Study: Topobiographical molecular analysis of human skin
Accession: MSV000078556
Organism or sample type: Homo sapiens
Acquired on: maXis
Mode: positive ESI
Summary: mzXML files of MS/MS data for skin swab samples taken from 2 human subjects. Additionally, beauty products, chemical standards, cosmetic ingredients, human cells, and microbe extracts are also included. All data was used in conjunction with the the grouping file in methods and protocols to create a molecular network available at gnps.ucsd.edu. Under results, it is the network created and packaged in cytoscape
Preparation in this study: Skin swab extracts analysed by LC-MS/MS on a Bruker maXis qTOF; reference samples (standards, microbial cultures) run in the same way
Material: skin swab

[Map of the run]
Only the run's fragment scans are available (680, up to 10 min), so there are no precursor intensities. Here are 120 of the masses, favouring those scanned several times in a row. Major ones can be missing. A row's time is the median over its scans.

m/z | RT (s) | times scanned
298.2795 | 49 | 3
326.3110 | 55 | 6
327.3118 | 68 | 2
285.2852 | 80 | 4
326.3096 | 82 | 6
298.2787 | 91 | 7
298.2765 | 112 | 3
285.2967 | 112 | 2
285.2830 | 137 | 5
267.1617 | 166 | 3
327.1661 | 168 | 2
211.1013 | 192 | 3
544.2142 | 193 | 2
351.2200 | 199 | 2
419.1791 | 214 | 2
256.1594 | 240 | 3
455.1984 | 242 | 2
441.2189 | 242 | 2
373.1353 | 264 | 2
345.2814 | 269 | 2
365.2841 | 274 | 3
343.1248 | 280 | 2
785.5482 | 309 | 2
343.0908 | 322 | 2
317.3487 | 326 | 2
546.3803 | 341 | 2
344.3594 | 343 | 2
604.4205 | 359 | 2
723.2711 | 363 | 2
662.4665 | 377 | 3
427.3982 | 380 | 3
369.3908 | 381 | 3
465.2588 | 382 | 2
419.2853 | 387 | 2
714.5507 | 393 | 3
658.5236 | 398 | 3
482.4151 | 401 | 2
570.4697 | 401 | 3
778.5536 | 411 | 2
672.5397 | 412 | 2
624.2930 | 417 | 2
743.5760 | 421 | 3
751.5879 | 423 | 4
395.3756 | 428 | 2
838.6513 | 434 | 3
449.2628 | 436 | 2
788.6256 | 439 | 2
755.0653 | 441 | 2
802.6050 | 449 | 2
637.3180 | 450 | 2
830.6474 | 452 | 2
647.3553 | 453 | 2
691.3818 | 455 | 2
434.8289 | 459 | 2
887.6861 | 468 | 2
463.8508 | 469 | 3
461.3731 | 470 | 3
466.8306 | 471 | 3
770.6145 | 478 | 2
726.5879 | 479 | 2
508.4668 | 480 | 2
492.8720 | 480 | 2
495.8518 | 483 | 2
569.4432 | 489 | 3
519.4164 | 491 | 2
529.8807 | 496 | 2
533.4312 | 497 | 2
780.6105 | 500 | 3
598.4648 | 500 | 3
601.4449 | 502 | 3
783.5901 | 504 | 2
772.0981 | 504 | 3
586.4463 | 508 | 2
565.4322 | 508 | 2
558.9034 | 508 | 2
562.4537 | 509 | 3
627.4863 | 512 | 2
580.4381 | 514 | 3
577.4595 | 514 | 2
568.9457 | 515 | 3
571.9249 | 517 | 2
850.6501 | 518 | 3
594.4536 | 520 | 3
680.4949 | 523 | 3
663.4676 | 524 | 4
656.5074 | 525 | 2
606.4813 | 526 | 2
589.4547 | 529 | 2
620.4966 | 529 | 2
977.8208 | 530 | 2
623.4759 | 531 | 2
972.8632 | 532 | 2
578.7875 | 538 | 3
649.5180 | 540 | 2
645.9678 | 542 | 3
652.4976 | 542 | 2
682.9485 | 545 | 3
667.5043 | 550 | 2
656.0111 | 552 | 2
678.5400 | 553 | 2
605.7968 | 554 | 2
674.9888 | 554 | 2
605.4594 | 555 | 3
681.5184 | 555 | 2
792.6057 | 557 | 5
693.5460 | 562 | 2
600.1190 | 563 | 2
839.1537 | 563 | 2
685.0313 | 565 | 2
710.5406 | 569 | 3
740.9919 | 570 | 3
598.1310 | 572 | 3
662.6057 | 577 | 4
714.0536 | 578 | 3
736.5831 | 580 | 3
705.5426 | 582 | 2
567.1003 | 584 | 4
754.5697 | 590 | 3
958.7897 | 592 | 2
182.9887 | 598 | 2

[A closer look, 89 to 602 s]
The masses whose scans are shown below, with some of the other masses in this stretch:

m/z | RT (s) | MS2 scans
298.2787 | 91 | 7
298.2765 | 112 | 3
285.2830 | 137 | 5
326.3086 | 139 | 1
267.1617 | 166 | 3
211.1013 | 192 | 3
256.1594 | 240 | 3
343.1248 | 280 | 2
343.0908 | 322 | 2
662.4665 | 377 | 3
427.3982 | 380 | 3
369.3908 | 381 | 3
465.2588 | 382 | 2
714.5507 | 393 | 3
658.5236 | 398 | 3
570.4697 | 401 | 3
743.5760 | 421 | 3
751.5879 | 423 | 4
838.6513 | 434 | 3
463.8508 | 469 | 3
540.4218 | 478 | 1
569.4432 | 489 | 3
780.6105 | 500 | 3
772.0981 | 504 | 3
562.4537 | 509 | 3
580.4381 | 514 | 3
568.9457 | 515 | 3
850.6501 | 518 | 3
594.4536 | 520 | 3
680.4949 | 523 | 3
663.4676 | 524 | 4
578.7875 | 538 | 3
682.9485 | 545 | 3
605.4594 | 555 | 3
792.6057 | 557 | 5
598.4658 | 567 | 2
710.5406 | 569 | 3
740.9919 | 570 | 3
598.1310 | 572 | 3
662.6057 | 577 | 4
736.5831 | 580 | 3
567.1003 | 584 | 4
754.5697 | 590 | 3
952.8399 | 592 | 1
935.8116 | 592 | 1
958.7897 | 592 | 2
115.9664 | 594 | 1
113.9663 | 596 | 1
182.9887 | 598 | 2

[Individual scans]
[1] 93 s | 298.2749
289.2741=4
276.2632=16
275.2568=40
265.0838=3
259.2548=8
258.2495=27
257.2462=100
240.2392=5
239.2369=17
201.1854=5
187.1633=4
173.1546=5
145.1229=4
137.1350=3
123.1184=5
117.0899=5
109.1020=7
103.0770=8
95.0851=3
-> The ion is C18H36NO2+. Estimated probability 0.95.
Annotated peaks:
  109.1020 = C8H13+
  117.0899 = C6H13O2+
  145.1229 = C8H17O2+
  201.1854 = C12H25O2+
  239.2369 = C16H31O+
  257.2462 = C16H33O2+

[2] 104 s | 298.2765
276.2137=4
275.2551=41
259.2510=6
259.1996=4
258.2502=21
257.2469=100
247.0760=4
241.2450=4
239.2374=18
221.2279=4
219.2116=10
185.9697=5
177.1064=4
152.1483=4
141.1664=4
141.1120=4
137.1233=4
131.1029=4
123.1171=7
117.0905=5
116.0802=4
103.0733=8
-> The ion is C18H36NO2+. Estimated probability 0.95.
Annotated peaks:
  103.0733 = C5H11O2+
  117.0905 = C6H13O2+
  123.1171 = C9H15+
  219.2116 = C16H27+
  239.2374 = C16H31O+
  257.2469 = C16H33O2+

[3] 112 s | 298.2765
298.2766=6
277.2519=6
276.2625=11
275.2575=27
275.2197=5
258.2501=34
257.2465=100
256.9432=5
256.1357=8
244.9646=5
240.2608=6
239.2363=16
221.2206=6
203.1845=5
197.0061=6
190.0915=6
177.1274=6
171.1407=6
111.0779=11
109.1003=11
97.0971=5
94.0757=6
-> Best ion formula, uncertain: C18H36NO2+. This scan alone may not settle the call. Estimated probability 0.72.
Annotated peaks:
  109.1003 = C8H13+
  239.2363 = C16H31O+
  257.2465 = C16H33O2+

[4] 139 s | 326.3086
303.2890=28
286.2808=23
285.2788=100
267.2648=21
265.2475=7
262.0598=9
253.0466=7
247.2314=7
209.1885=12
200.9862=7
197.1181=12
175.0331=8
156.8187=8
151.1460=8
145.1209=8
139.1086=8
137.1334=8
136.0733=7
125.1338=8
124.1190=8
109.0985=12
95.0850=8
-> Best ion formula, uncertain: C20H40NO2+. Estimated probability 0.69.
Annotated peaks:
  95.0850 = C7H11+
  137.1334 = C10H17+
  145.1209 = C8H17O2+
  151.1460 = C11H19+
  209.1885 = C14H25O+
  267.2648 = C18H35O+
  285.2788 = C18H37O2+

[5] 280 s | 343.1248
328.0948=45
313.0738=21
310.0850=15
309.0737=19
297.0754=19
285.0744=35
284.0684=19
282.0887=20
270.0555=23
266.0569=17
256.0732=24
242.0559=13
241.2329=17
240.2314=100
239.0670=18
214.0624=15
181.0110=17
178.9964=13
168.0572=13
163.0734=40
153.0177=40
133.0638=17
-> Reads as calcium adduct ion (CaC18H23O4+). Estimated probability 0.66.

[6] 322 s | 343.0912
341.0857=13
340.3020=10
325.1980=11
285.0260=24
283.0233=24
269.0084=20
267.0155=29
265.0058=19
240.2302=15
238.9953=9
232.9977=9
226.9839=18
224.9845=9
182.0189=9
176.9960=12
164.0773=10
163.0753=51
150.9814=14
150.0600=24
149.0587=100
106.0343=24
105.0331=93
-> Reads as calcium adduct ion (CaC16H19N2O4+). Estimated probability 0.53.

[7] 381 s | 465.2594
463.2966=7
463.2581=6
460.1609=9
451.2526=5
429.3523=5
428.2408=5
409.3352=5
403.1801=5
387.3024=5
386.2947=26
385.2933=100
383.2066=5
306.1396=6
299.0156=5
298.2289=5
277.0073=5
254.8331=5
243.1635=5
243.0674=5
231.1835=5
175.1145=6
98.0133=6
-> [M+Na]+ of C20H43O8P; a weak lead is CCCCCCCCCCCCOCCOCCOCCOCCOP(=O)(O)O or something close to it. This ion alone may not settle the call. Estimated probability 0.60.
Annotated peaks:
  385.2933 = C20H42NaO5+

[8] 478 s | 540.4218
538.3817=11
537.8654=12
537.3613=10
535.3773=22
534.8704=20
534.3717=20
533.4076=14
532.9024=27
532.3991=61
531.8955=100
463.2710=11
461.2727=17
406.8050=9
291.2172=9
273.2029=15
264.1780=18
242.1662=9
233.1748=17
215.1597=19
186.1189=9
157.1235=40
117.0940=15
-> Best ion formula, uncertain: C29H59NNaO6+. This ion alone may not settle the call. Much of the strong signal is not assigned to this ion.

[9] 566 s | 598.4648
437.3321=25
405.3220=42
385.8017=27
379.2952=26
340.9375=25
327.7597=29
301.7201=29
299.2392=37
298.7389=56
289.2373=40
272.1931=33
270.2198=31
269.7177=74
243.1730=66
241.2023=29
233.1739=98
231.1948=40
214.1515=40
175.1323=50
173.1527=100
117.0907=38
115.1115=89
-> The ion is C32H65NNaO7+. This ion alone may not settle the call. Estimated probability 0.94.
Annotated peaks:
  115.1115 = C7H15O+
  117.0907 = C6H13O2+
  175.1323 = C9H19O3+
  231.1948 = C13H27O3+
  233.1739 = C12H25O4+
  289.2373 = C16H33O4+
  405.3220 = C22H45O6+

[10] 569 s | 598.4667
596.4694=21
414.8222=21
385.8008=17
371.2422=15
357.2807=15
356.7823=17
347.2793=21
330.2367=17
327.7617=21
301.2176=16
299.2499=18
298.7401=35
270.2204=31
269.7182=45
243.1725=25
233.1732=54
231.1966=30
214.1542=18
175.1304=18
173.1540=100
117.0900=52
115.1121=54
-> Best ion formula, uncertain: C32H65NNaO7+. This ion alone may not settle the call. Estimated probability 0.85.
Annotated peaks:
  115.1121 = C7H15O+
  117.0900 = C6H13O2+
  175.1304 = C9H19O3+
  233.1732 = C12H25O4+
  301.2176 = C20H29O2+
  347.2793 = C19H39O5+
  371.2422 = C18H36NaO6+

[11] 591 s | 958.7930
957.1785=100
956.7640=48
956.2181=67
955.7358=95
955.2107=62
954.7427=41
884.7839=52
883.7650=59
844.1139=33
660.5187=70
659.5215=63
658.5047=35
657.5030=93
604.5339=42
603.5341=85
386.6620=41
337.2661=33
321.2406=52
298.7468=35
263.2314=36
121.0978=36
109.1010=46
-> Best ion formula, uncertain: C62H104NO6+. This scan alone may not settle the call.

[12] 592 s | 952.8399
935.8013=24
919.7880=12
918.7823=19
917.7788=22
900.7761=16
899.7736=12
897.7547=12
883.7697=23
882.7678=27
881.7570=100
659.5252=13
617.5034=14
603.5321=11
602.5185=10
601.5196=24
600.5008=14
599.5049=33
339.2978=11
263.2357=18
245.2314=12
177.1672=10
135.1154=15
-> Best ion formula, uncertain: C61H110NO6+. Estimated probability 0.86. Class: Glycerolipids.
Annotated peaks:
  135.1154 = C10H15+
  263.2357 = C18H31O+
  599.5049 = C39H67O4+
  600.5008 = C38H66NO4+
  601.5196 = C39H69O4+
  603.5321 = C39H71O4+
  617.5034 = C39H69O5+
  659.5252 = C41H71O6+
  881.7570 = C57H101O6+
  882.7678 = C60H100NO3+
  883.7697 = C57H103O6+
  899.7736 = C61H103O4+
  900.7761 = C60H102NO4+
  918.7823 = C60H104NO5+
  935.8013 = C61H107O6+

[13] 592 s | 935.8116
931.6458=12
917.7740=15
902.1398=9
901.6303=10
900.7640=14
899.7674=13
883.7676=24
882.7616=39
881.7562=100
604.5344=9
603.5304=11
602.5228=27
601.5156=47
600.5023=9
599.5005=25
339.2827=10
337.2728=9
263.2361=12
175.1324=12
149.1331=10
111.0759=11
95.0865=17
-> Best ion formula, uncertain: C61H107O6+. This ion alone may not settle the call. Estimated probability 0.65.
Annotated peaks:
  95.0865 = C7H11+
  149.1331 = C11H17+
  175.1324 = C9H19O3+
  263.2361 = C18H31O+
  337.2728 = C21H37O3+
  599.5005 = C39H67O4+
  601.5156 = C39H69O4+
  603.5304 = C39H71O4+
  881.7562 = C57H101O6+
  883.7676 = C57H103O6+

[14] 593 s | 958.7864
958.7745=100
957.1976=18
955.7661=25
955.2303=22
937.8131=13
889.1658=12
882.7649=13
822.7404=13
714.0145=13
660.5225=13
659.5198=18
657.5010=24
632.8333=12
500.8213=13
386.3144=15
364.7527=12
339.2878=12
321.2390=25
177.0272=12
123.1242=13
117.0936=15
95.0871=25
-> Best ion formula, uncertain: C62H104NO6+.

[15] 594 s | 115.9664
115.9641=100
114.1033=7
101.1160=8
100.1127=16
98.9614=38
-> Likely inorganic or metal-containing ion. This scan alone may not settle the call. Estimated probability 0.74.

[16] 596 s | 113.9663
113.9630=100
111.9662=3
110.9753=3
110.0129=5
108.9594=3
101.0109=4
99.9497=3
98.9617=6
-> Likely inorganic or metal-containing ion. Estimated probability 0.80.

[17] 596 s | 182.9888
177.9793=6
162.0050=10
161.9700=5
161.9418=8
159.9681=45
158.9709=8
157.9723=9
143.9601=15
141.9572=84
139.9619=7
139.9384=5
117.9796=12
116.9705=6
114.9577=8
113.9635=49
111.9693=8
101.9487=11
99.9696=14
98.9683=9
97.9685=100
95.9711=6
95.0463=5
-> Likely inorganic or metal-containing ion. Estimated probability 0.80.

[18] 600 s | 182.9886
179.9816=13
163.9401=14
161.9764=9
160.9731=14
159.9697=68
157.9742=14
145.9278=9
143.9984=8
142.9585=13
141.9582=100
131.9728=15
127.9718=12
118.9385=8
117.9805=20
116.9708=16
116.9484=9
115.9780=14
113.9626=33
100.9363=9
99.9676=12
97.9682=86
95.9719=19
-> Likely inorganic or metal-containing ion. Estimated probability 0.80.

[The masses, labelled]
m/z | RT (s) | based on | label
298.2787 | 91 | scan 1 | C18H36NO2+
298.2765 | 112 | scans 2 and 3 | C18H36NO2+
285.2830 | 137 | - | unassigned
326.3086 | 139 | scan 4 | tentatively C20H40NO2+
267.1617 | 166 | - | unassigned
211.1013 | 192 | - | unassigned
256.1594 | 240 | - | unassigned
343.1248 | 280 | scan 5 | probably a calcium adduct ion
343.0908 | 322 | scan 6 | probably a calcium adduct ion
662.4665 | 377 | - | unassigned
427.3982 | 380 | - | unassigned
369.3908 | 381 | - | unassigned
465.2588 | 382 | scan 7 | tentatively CCCCCCCCCCCCOCCOCCOCCOCCOP(=O)(O)O or an isomer, C20H43O8P [M+Na]+, usually a lab contaminant
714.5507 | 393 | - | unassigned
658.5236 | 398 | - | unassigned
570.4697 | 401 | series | likely an ethoxylated polymer, one of a series with steps of C2H4O
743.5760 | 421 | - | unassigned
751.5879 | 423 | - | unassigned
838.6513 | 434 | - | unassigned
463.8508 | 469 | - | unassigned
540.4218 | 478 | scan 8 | tentatively C29H59NNaO6+ (the spectrum may be mixed)
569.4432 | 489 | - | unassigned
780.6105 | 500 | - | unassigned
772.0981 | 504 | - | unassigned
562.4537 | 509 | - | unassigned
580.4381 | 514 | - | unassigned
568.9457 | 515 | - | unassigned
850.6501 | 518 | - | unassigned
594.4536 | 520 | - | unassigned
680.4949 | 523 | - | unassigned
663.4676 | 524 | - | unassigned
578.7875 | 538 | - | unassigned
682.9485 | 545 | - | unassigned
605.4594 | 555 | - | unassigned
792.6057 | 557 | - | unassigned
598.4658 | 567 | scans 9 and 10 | probably C32H65NNaO7+
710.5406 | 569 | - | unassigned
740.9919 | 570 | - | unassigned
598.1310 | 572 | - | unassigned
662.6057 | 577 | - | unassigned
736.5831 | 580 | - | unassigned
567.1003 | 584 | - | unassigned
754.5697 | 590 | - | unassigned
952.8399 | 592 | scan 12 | tentatively C61H110NO6+
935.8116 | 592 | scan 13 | tentatively C61H107O6+
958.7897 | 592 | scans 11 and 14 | tentatively C62H104NO6+
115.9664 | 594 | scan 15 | probably an inorganic or metal-containing ion
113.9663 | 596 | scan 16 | probably an inorganic or metal-containing ion
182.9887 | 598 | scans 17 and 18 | probably an inorganic or metal-containing ion